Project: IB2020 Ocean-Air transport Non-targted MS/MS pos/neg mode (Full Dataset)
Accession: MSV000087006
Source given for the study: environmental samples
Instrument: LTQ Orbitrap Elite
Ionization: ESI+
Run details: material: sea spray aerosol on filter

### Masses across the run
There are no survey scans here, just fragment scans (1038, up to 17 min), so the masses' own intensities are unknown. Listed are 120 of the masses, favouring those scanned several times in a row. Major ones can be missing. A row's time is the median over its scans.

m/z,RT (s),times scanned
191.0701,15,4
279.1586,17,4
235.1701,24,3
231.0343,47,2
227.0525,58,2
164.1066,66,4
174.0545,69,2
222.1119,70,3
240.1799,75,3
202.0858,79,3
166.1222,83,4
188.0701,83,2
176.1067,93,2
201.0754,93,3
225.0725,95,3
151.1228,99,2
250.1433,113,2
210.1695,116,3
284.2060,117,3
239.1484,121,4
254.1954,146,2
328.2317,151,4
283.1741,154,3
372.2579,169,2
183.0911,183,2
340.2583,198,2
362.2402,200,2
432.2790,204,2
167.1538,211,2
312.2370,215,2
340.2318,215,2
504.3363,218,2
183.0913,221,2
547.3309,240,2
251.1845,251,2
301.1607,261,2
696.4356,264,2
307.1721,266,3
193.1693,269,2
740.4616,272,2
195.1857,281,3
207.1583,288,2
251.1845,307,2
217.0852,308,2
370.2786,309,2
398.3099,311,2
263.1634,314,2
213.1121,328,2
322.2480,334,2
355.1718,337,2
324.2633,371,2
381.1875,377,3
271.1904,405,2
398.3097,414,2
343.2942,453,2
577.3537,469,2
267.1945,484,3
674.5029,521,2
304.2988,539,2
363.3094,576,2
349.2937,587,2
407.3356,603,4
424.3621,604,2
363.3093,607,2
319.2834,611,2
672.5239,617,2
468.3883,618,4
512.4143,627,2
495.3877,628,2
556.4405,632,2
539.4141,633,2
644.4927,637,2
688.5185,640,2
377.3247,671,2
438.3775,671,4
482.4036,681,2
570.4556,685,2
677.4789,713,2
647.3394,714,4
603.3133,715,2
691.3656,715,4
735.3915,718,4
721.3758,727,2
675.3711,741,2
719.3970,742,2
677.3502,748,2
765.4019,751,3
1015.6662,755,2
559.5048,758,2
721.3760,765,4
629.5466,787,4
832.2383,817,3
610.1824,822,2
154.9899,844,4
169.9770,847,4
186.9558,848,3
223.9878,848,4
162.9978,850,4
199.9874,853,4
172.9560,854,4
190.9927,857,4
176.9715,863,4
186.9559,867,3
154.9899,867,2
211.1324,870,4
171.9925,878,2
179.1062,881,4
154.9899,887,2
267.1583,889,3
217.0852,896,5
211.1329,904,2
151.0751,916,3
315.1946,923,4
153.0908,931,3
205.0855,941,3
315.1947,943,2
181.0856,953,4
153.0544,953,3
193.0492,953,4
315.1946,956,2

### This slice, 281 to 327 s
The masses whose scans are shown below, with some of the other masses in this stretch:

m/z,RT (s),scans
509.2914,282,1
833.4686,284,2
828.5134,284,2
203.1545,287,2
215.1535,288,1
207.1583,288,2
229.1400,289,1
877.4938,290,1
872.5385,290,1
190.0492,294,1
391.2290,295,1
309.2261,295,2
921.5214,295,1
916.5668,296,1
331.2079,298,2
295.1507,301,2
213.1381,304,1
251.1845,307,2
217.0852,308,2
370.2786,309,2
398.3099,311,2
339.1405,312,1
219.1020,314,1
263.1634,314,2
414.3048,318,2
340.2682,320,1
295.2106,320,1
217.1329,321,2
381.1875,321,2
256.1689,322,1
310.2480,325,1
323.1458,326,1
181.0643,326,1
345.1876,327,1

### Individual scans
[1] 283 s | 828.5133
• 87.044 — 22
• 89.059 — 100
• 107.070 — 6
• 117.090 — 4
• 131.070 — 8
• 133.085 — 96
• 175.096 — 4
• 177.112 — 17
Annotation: Likely OCCOCCOCCOCCOCCOCCOCCOCCOCCOCCOCCOCCOCCOCCOCCOCCOCCOCCO (C36H74O19, [M+NH4]+). Likely class: Organooxygen compounds.
Assigned peaks: m/z 87.044 C4H7O2+; m/z 89.059 C4H9O2+; m/z 107.070 C4H11O3+; m/z 117.090 C6H13O2+; m/z 131.070 C6H11O3+; m/z 133.085 C6H13O3+; m/z 177.112 C8H17O4+
Possible structures for C36H74O19 [M+NH4]+ (probability): 70% OCCOCCOCCOCCOCCOCCOCCOCCOCCOCCOCCOCCOCCOCCOCCOCCOCCOCCO; 30% something else

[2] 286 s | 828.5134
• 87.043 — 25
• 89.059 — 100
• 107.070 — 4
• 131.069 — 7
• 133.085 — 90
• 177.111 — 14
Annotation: Tentatively OCCOCCOCCOCCOCCOCCOCCOCCOCCOCCOCCOCCOCCOCCOCCOCCOCCOCCO (C36H74O19, [M+NH4]+). Likely class: Organooxygen compounds.
Assigned peaks: m/z 87.043 C4H7O2+; m/z 89.059 C4H9O2+; m/z 107.070 C4H11O3+; m/z 131.069 C6H11O3+; m/z 133.085 C6H13O3+; m/z 177.111 C8H17O4+
Possible structures for C36H74O19 [M+NH4]+ (probability): 70% OCCOCCOCCOCCOCCOCCOCCOCCOCCOCCOCCOCCOCCOCCOCCOCCOCCOCCO; 30% something else

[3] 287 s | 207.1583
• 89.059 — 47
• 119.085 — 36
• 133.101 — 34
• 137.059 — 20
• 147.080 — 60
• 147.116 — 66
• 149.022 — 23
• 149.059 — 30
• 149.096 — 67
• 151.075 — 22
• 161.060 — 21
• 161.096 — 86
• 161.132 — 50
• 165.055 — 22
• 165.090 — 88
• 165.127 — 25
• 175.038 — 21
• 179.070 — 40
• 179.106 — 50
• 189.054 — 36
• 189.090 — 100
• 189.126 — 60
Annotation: Composition C10H23O4+; not identified further. This scan alone may not settle the call.

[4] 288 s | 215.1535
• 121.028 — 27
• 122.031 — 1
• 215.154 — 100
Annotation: Ion formula probably C14H19N2+.

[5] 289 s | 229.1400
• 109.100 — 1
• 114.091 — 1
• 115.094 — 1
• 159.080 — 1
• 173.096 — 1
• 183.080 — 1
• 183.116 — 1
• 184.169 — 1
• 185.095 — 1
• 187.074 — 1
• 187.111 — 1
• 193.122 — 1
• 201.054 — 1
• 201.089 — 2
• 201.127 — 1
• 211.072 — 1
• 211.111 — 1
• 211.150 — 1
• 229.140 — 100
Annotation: Composition C10H22NaO4+; not identified further. Another ion of the same compound would help confirm this.

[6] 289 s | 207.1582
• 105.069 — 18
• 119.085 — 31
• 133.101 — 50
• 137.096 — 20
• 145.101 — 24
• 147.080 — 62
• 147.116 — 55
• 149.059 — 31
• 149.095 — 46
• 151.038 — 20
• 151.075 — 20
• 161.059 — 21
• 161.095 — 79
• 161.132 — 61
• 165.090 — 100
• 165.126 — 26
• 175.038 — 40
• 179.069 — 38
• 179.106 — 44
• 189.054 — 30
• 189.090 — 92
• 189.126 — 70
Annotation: Composition C10H23O4+; not identified further. This scan alone may not settle the call.

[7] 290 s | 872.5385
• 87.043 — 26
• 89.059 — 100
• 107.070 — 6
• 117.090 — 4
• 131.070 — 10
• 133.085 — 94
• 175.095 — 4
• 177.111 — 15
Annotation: Likely OCCOCCOCCOCCOCCOCCOCCOCCOCCOCCOCCOCCOCCOCCOCCOCCOCCOCCOCCO (C38H78O20, [M+NH4]+). Likely class: Organooxygen compounds.
Assigned peaks: m/z 87.043 C4H7O2+; m/z 89.059 C4H9O2+; m/z 107.070 C4H11O3+; m/z 131.070 C6H11O3+; m/z 133.085 C6H13O3+; m/z 177.111 C8H17O4+
Possible structures for C38H78O20 [M+NH4]+ (probability): 73% OCCOCCOCCOCCOCCOCCOCCOCCOCCOCCOCCOCCOCCOCCOCCOCCOCCOCCOCCO; 27% something else

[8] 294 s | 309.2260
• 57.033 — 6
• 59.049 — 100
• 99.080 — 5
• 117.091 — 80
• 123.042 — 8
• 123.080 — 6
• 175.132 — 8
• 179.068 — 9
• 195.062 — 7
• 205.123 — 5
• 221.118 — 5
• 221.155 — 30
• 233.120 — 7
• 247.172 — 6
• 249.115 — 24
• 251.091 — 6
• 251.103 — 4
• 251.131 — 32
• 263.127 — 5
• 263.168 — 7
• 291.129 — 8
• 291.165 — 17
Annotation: Likely PPG (5), CC(O)COC(C)COC(C)COC(C)COC(C)CO or a close isomer (C15H32O6, [M+H]+). Likely class: Organooxygen compounds. This scan alone may not settle the call.
Assigned peaks: m/z 57.033 C3H5O+; m/z 59.049 C3H7O+; m/z 99.080 C6H11O+; m/z 117.091 C6H13O2+ loss of C9H20O4; m/z 123.080 C8H11O+; m/z 175.132 C9H19O3+ loss of C6H14O3
Possible structures for C15H32O6 [M+H]+ (probability): 39% PPG (5), CC(O)COC(C)COC(C)COC(C)COC(C)CO; 61% something else

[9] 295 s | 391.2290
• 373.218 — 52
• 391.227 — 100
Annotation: Ion formula probably C17H36NaO8+.
Assigned peaks: m/z 373.218 C17H34NaO7+ loss of H2O; m/z 391.227 precursor

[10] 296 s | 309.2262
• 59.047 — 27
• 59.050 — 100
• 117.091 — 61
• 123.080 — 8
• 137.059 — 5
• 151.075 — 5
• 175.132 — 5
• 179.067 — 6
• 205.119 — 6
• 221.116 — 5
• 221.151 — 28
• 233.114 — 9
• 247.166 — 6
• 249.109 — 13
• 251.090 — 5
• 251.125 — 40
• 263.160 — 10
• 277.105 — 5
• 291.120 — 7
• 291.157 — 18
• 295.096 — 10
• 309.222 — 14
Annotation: Tentatively PPG (5), CC(O)COC(C)COC(C)COC(C)COC(C)CO or a related isomer (C15H32O6, [M+H]+). This scan alone may not settle the call.
Assigned peaks: m/z 59.050 C3H7O+; m/z 117.091 C6H13O2+ loss of C9H20O4; m/z 123.080 C8H11O+; m/z 137.059 C8H9O2+; m/z 151.075 C9H11O2+; m/z 175.132 C9H19O3+ loss of C6H14O3; m/z 309.222 precursor
Possible structures for C15H32O6 [M+H]+ (probability): 47% PPG (5), CC(O)COC(C)COC(C)COC(C)COC(C)CO; 7% CC(O)COC(C)COCC(C)OCC(C)OCC(C)O; 3% CC(O)COCC(C)OC(C)COCC(C)OC(C)CO; 43% something else

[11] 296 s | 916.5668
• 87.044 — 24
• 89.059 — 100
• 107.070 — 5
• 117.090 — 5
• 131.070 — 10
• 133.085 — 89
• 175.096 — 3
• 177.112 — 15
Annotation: Likely OCCOCCOCCOCCOCCOCCOCCOCCOCCOCCOCCOCCOCCOCCOCCOCCOCCOCCOCCOCCO (C40H82O21, [M+NH4]+). Likely class: Organooxygen compounds.
Assigned peaks: m/z 87.044 C4H7O2+; m/z 89.059 C4H9O2+; m/z 107.070 C4H11O3+; m/z 117.090 C6H13O2+; m/z 131.070 C6H11O3+; m/z 133.085 C6H13O3+; m/z 177.112 C8H17O4+
Possible structures for C40H82O21 [M+NH4]+ (probability): 76% OCCOCCOCCOCCOCCOCCOCCOCCOCCOCCOCCOCCOCCOCCOCCOCCOCCOCCOCCOCCO; 24% something else

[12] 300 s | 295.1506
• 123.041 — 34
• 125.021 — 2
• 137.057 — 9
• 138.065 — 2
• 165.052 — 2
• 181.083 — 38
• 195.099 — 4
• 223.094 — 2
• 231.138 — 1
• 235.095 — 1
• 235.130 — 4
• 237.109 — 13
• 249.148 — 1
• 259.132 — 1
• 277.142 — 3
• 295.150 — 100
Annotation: Ion formula probably C14H24NaO5+.
Assigned peaks: m/z 123.041 C5H8NaO2+ loss of C9H16O3; m/z 137.057 C6H10NaO2+ loss of C8H14O3; m/z 165.052 C7H10NaO3+ loss of C7H14O2; m/z 181.083 C8H14NaO3+ loss of C6H10O2; m/z 195.099 C9H16NaO3+ loss of C5H8O2; m/z 223.094 C10H16NaO4+ loss of C4H8O; m/z 235.130 C12H20NaO3+ loss of C2H4O2; m/z 237.109 C11H18NaO4+ loss of C3H6O; m/z 295.150 precursor

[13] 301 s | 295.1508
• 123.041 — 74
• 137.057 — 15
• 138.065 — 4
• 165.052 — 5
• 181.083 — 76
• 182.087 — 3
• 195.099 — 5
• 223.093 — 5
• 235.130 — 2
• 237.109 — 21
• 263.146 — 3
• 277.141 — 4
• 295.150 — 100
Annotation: Ion formula probably C14H24NaO5+.
Assigned peaks: m/z 123.041 C5H8NaO2+ loss of C9H16O3; m/z 137.057 C6H10NaO2+ loss of C8H14O3; m/z 165.052 C7H10NaO3+ loss of C7H14O2; m/z 181.083 C8H14NaO3+ loss of C6H10O2; m/z 195.099 C9H16NaO3+ loss of C5H8O2; m/z 223.093 C10H16NaO4+ loss of C4H8O; m/z 237.109 C11H18NaO4+ loss of C3H6O; m/z 277.141 C14H22NaO4+ loss of H2O; m/z 295.150 precursor

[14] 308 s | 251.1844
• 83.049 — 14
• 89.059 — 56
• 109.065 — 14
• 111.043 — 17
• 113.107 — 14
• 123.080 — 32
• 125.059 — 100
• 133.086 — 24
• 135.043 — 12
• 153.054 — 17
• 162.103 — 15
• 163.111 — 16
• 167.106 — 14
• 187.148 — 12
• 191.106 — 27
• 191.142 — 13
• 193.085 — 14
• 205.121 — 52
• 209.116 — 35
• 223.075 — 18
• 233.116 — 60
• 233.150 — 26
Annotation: Composition C12H27O5+; not identified further. This scan alone may not settle the call.

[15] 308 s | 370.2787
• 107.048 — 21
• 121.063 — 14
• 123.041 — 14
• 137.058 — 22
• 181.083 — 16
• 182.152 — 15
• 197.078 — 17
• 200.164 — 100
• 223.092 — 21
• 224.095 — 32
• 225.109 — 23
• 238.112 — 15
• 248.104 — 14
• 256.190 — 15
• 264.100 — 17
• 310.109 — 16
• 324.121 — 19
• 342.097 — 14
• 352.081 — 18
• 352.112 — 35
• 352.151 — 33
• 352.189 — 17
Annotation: Small ions: 107.048 C7H7O+. Formula: undetermined. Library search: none.

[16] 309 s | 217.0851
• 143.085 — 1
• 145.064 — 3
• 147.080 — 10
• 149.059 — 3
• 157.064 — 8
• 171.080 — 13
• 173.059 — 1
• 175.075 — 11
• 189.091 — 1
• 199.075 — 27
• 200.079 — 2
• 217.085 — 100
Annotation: Composition C13H13O3+; not identified further.
Assigned peaks: m/z 145.064 C10H9O+ loss of C3H4O2; m/z 147.080 C10H11O+ loss of C3H2O2; m/z 149.059 C9H9O2+ loss of C4H4O; m/z 157.064 C11H9O+ loss of C2H4O2; m/z 171.080 C12H11O+ loss of CH2O2; m/z 173.059 C11H9O2+ loss of C2H4O; m/z 175.075 C11H11O2+ loss of C2H2O; m/z 189.091 C12H13O2+ loss of CO; m/z 199.075 C13H11O2+ loss of H2O; m/z 217.085 precursor

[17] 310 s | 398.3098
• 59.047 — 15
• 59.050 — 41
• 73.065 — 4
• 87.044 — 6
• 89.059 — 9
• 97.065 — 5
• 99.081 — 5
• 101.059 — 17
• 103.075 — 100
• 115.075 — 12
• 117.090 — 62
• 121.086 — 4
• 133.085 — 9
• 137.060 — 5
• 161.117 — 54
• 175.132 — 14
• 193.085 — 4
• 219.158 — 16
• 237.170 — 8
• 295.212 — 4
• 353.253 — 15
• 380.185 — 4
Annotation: C19H44NO7+; most likely C19H40O7 as [M+NH4]+. No structure assigned. Likely class: Organooxygen compounds.
Assigned peaks: m/z 59.050 C3H7O+; m/z 73.065 C4H9O+; m/z 87.044 C4H7O2+; m/z 89.059 C4H9O2+; m/z 97.065 C6H9O+; m/z 99.081 C6H11O+; m/z 101.059 C5H9O2+; m/z 103.075 C5H11O2+; m/z 115.075 C6H11O2+; m/z 117.090 C6H13O2+; m/z 133.085 C6H13O3+; m/z 137.060 C8H9O2+; m/z 161.117 C8H17O3+; m/z 175.132 C9H19O3+

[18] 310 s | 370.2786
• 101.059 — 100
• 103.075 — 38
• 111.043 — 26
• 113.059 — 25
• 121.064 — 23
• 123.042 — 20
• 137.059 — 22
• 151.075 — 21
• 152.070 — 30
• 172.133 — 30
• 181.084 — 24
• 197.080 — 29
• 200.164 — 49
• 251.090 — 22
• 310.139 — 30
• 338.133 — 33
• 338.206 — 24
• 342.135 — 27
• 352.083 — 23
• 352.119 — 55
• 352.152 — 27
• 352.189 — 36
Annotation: Ion formula probably C17H40NO7+. Another ion of the same compound would help confirm this.

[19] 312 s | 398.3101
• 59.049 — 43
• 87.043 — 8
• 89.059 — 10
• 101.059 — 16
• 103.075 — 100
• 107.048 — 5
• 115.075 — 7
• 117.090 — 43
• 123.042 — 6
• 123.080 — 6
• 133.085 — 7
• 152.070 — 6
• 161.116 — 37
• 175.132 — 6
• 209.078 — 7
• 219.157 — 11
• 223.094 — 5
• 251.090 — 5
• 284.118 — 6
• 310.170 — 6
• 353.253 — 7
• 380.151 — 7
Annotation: C19H44NO7+; most likely C19H40O7 as [M+NH4]+. No structure assigned. Likely class: Organooxygen compounds.
Assigned peaks: m/z 59.049 C3H7O+; m/z 87.043 C4H7O2+; m/z 89.059 C4H9O2+; m/z 101.059 C5H9O2+; m/z 103.075 C5H11O2+; m/z 107.048 C7H7O+; m/z 115.075 C6H11O2+; m/z 117.090 C6H13O2+; m/z 123.080 C8H11O+; m/z 133.085 C6H13O3+; m/z 152.070 C8H10NO2+; m/z 161.116 C8H17O3+; m/z 175.132 C9H19O3+; m/z 353.253 C17H37O7+ loss of C2H7N

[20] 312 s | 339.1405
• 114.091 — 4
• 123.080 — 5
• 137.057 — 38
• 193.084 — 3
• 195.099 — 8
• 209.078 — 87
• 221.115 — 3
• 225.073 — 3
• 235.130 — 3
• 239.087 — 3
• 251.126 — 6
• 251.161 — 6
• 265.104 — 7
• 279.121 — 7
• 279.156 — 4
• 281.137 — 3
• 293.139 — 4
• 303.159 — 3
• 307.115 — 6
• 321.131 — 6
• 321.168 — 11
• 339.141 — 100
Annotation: Ion formula probably C15H24NaO7+.
Assigned peaks: m/z 123.080 C8H11O+; m/z 137.057 C6H10NaO2+; m/z 195.099 C9H16NaO3+ loss of C6H8O4; m/z 209.078 C9H14NaO4+ loss of C6H10O3; m/z 251.161 C13H24NaO3+ loss of C2O4; m/z 265.104 C12H18NaO5+ loss of C3H6O2; m/z 279.121 C15H19O5+; m/z 339.141 precursor

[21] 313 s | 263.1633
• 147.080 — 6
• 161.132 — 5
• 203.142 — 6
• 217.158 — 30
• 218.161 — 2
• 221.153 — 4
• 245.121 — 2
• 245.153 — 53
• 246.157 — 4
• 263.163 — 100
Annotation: Composition C16H23O3+; not identified further.
Assigned peaks: m/z 147.080 C10H11O+ loss of C6H12O2; m/z 161.132 C12H17+ loss of C4H6O3; m/z 203.142 C14H19O+ loss of C2H4O2; m/z 217.158 C15H21O+ loss of CH2O2; m/z 221.153 C14H21O2+ loss of C2H2O; m/z 245.153 C16H21O2+ loss of H2O; m/z 263.163 precursor

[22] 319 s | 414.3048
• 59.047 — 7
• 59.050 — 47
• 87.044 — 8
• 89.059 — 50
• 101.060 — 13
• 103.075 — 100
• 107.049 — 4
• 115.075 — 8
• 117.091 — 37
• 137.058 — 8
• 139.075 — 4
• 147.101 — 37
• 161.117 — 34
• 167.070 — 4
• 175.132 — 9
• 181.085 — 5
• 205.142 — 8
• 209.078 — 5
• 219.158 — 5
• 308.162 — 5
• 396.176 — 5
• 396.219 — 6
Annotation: C19H44NO8+; most likely C19H40O8 as [M+NH4]+. No structure assigned. Likely class: Organooxygen compounds.
Assigned peaks: m/z 59.050 C3H7O+; m/z 87.044 C4H7O2+; m/z 89.059 C4H9O2+; m/z 101.060 C5H9O2+; m/z 103.075 C5H11O2+; m/z 107.049 C7H7O+; m/z 115.075 C6H11O2+; m/z 117.091 C6H13O2+; m/z 137.058 C8H9O2+; m/z 139.075 C8H11O2+; m/z 147.101 C7H15O3+; m/z 161.117 C8H17O3+; m/z 167.070 C9H11O3+; m/z 175.132 C9H19O3+; m/z 181.085 C10H13O3+; m/z 205.142 C10H21O4+; m/z 219.158 C11H23O4+

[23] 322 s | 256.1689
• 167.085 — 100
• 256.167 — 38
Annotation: Composition C17H22NO+; not identified further. Likely class: Benzene and substituted derivatives.
Assigned peaks: m/z 167.085 C13H11+ loss of C4H11NO; m/z 256.167 precursor

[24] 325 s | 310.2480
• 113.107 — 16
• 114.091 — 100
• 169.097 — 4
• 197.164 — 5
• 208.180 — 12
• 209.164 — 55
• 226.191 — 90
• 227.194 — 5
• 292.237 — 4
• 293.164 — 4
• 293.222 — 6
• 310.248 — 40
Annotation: C17H32N3O2+; most likely C17H31N3O2 as [M+H]+. No structure assigned.
Assigned peaks: m/z 113.107 C6H13N2+ loss of C11H19NO2; m/z 114.091 C6H12NO+ loss of C11H20N2O; m/z 197.164 C11H21N2O+ loss of C6H11NO; m/z 208.180 C12H22N3+ loss of C5H10O2; m/z 209.164 C12H21N2O+ loss of C5H11NO; m/z 226.191 C12H24N3O+ loss of C5H8O; m/z 293.222 C17H29N2O2+ loss of NH3; m/z 310.248 precursor

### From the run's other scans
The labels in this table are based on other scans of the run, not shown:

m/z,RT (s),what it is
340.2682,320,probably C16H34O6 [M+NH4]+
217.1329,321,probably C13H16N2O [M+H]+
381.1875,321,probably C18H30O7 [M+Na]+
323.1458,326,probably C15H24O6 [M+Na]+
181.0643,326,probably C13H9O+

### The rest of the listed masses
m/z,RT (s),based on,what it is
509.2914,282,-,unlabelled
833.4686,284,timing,"probably [M+Na]+ of the molecule that gives 828.5134 (C36H74O19), usually a lab contaminant"
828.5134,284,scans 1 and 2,"likely OCCOCCOCCOCCOCCOCCOCCOCCOCCOCCOCCOCCOCCOCCOCCOCCOCCOCCO, C36H74O19 [M+NH4]+, usually a lab contaminant"
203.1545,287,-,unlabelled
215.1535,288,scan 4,tentatively C14H19N2+
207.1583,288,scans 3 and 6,probably C10H23O4+
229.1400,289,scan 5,probably C10H22NaO4+
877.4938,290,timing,"probably [M+Na]+ of the molecule that gives 872.5385 (C38H78O20), usually a lab contaminant"
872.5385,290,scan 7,"likely OCCOCCOCCOCCOCCOCCOCCOCCOCCOCCOCCOCCOCCOCCOCCOCCOCCOCCOCCO, C38H78O20 [M+NH4]+, usually a lab contaminant"
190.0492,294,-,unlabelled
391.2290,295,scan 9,tentatively C17H36NaO8+
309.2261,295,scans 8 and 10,"likely PPG (5) or an isomer, C15H32O6 [M+H]+, usually a lab contaminant"
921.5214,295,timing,"probably [M+Na]+ of the molecule that gives 916.5668 (C40H82O21), usually a lab contaminant"
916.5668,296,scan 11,"likely OCCOCCOCCOCCOCCOCCOCCOCCOCCOCCOCCOCCOCCOCCOCCOCCOCCOCCOCCOCCO, C40H82O21 [M+NH4]+, usually a lab contaminant"
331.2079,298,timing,"probably [M+Na]+ of the molecule that gives 309.2261 (likely PPG (5) or an isomer), usually a lab contaminant"
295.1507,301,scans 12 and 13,tentatively C14H24NaO5+
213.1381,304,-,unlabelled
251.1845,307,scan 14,probably C12H27O5+
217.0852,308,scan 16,C13H13O3+
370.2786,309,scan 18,tentatively C17H40NO7+
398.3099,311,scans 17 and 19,probably C19H40O7 [M+NH4]+
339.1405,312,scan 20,tentatively C15H24NaO7+
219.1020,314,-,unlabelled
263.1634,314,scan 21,C16H23O3+
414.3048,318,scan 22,probably C19H40O8 [M+NH4]+
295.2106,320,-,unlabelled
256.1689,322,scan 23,C17H22NO+
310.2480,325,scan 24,probably C17H31N3O2 [M+H]+
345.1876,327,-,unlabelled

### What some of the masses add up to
- At 284 s, 2 masses probably come from one molecule, likely OCCOCCOCCOCCOCCOCCOCCOCCOCCOCCOCCOCCOCCOCCOCCOCCOCCOCCO (C36H74O19), usually a lab contaminant: 828.5134 [M+NH4]+ and 833.4686 [M+Na]+.
- At 290 s, 2 masses probably come from one molecule, likely OCCOCCOCCOCCOCCOCCOCCOCCOCCOCCOCCOCCOCCOCCOCCOCCOCCOCCOCCO (C38H78O20), usually a lab contaminant: 872.5385 [M+NH4]+ and 877.4938 [M+Na]+.
- At 295 s, 2 masses probably come from one molecule, likely PPG (5) or an isomer (C15H32O6), usually a lab contaminant: 309.2261 [M+H]+ and 331.2079 [M+Na]+.
- At 296 s, 2 masses probably come from one molecule, likely OCCOCCOCCOCCOCCOCCOCCOCCOCCOCCOCCOCCOCCOCCOCCOCCOCCOCCOCCOCCO (C40H82O21), usually a lab contaminant: 916.5668 [M+NH4]+ and 921.5214 [M+Na]+.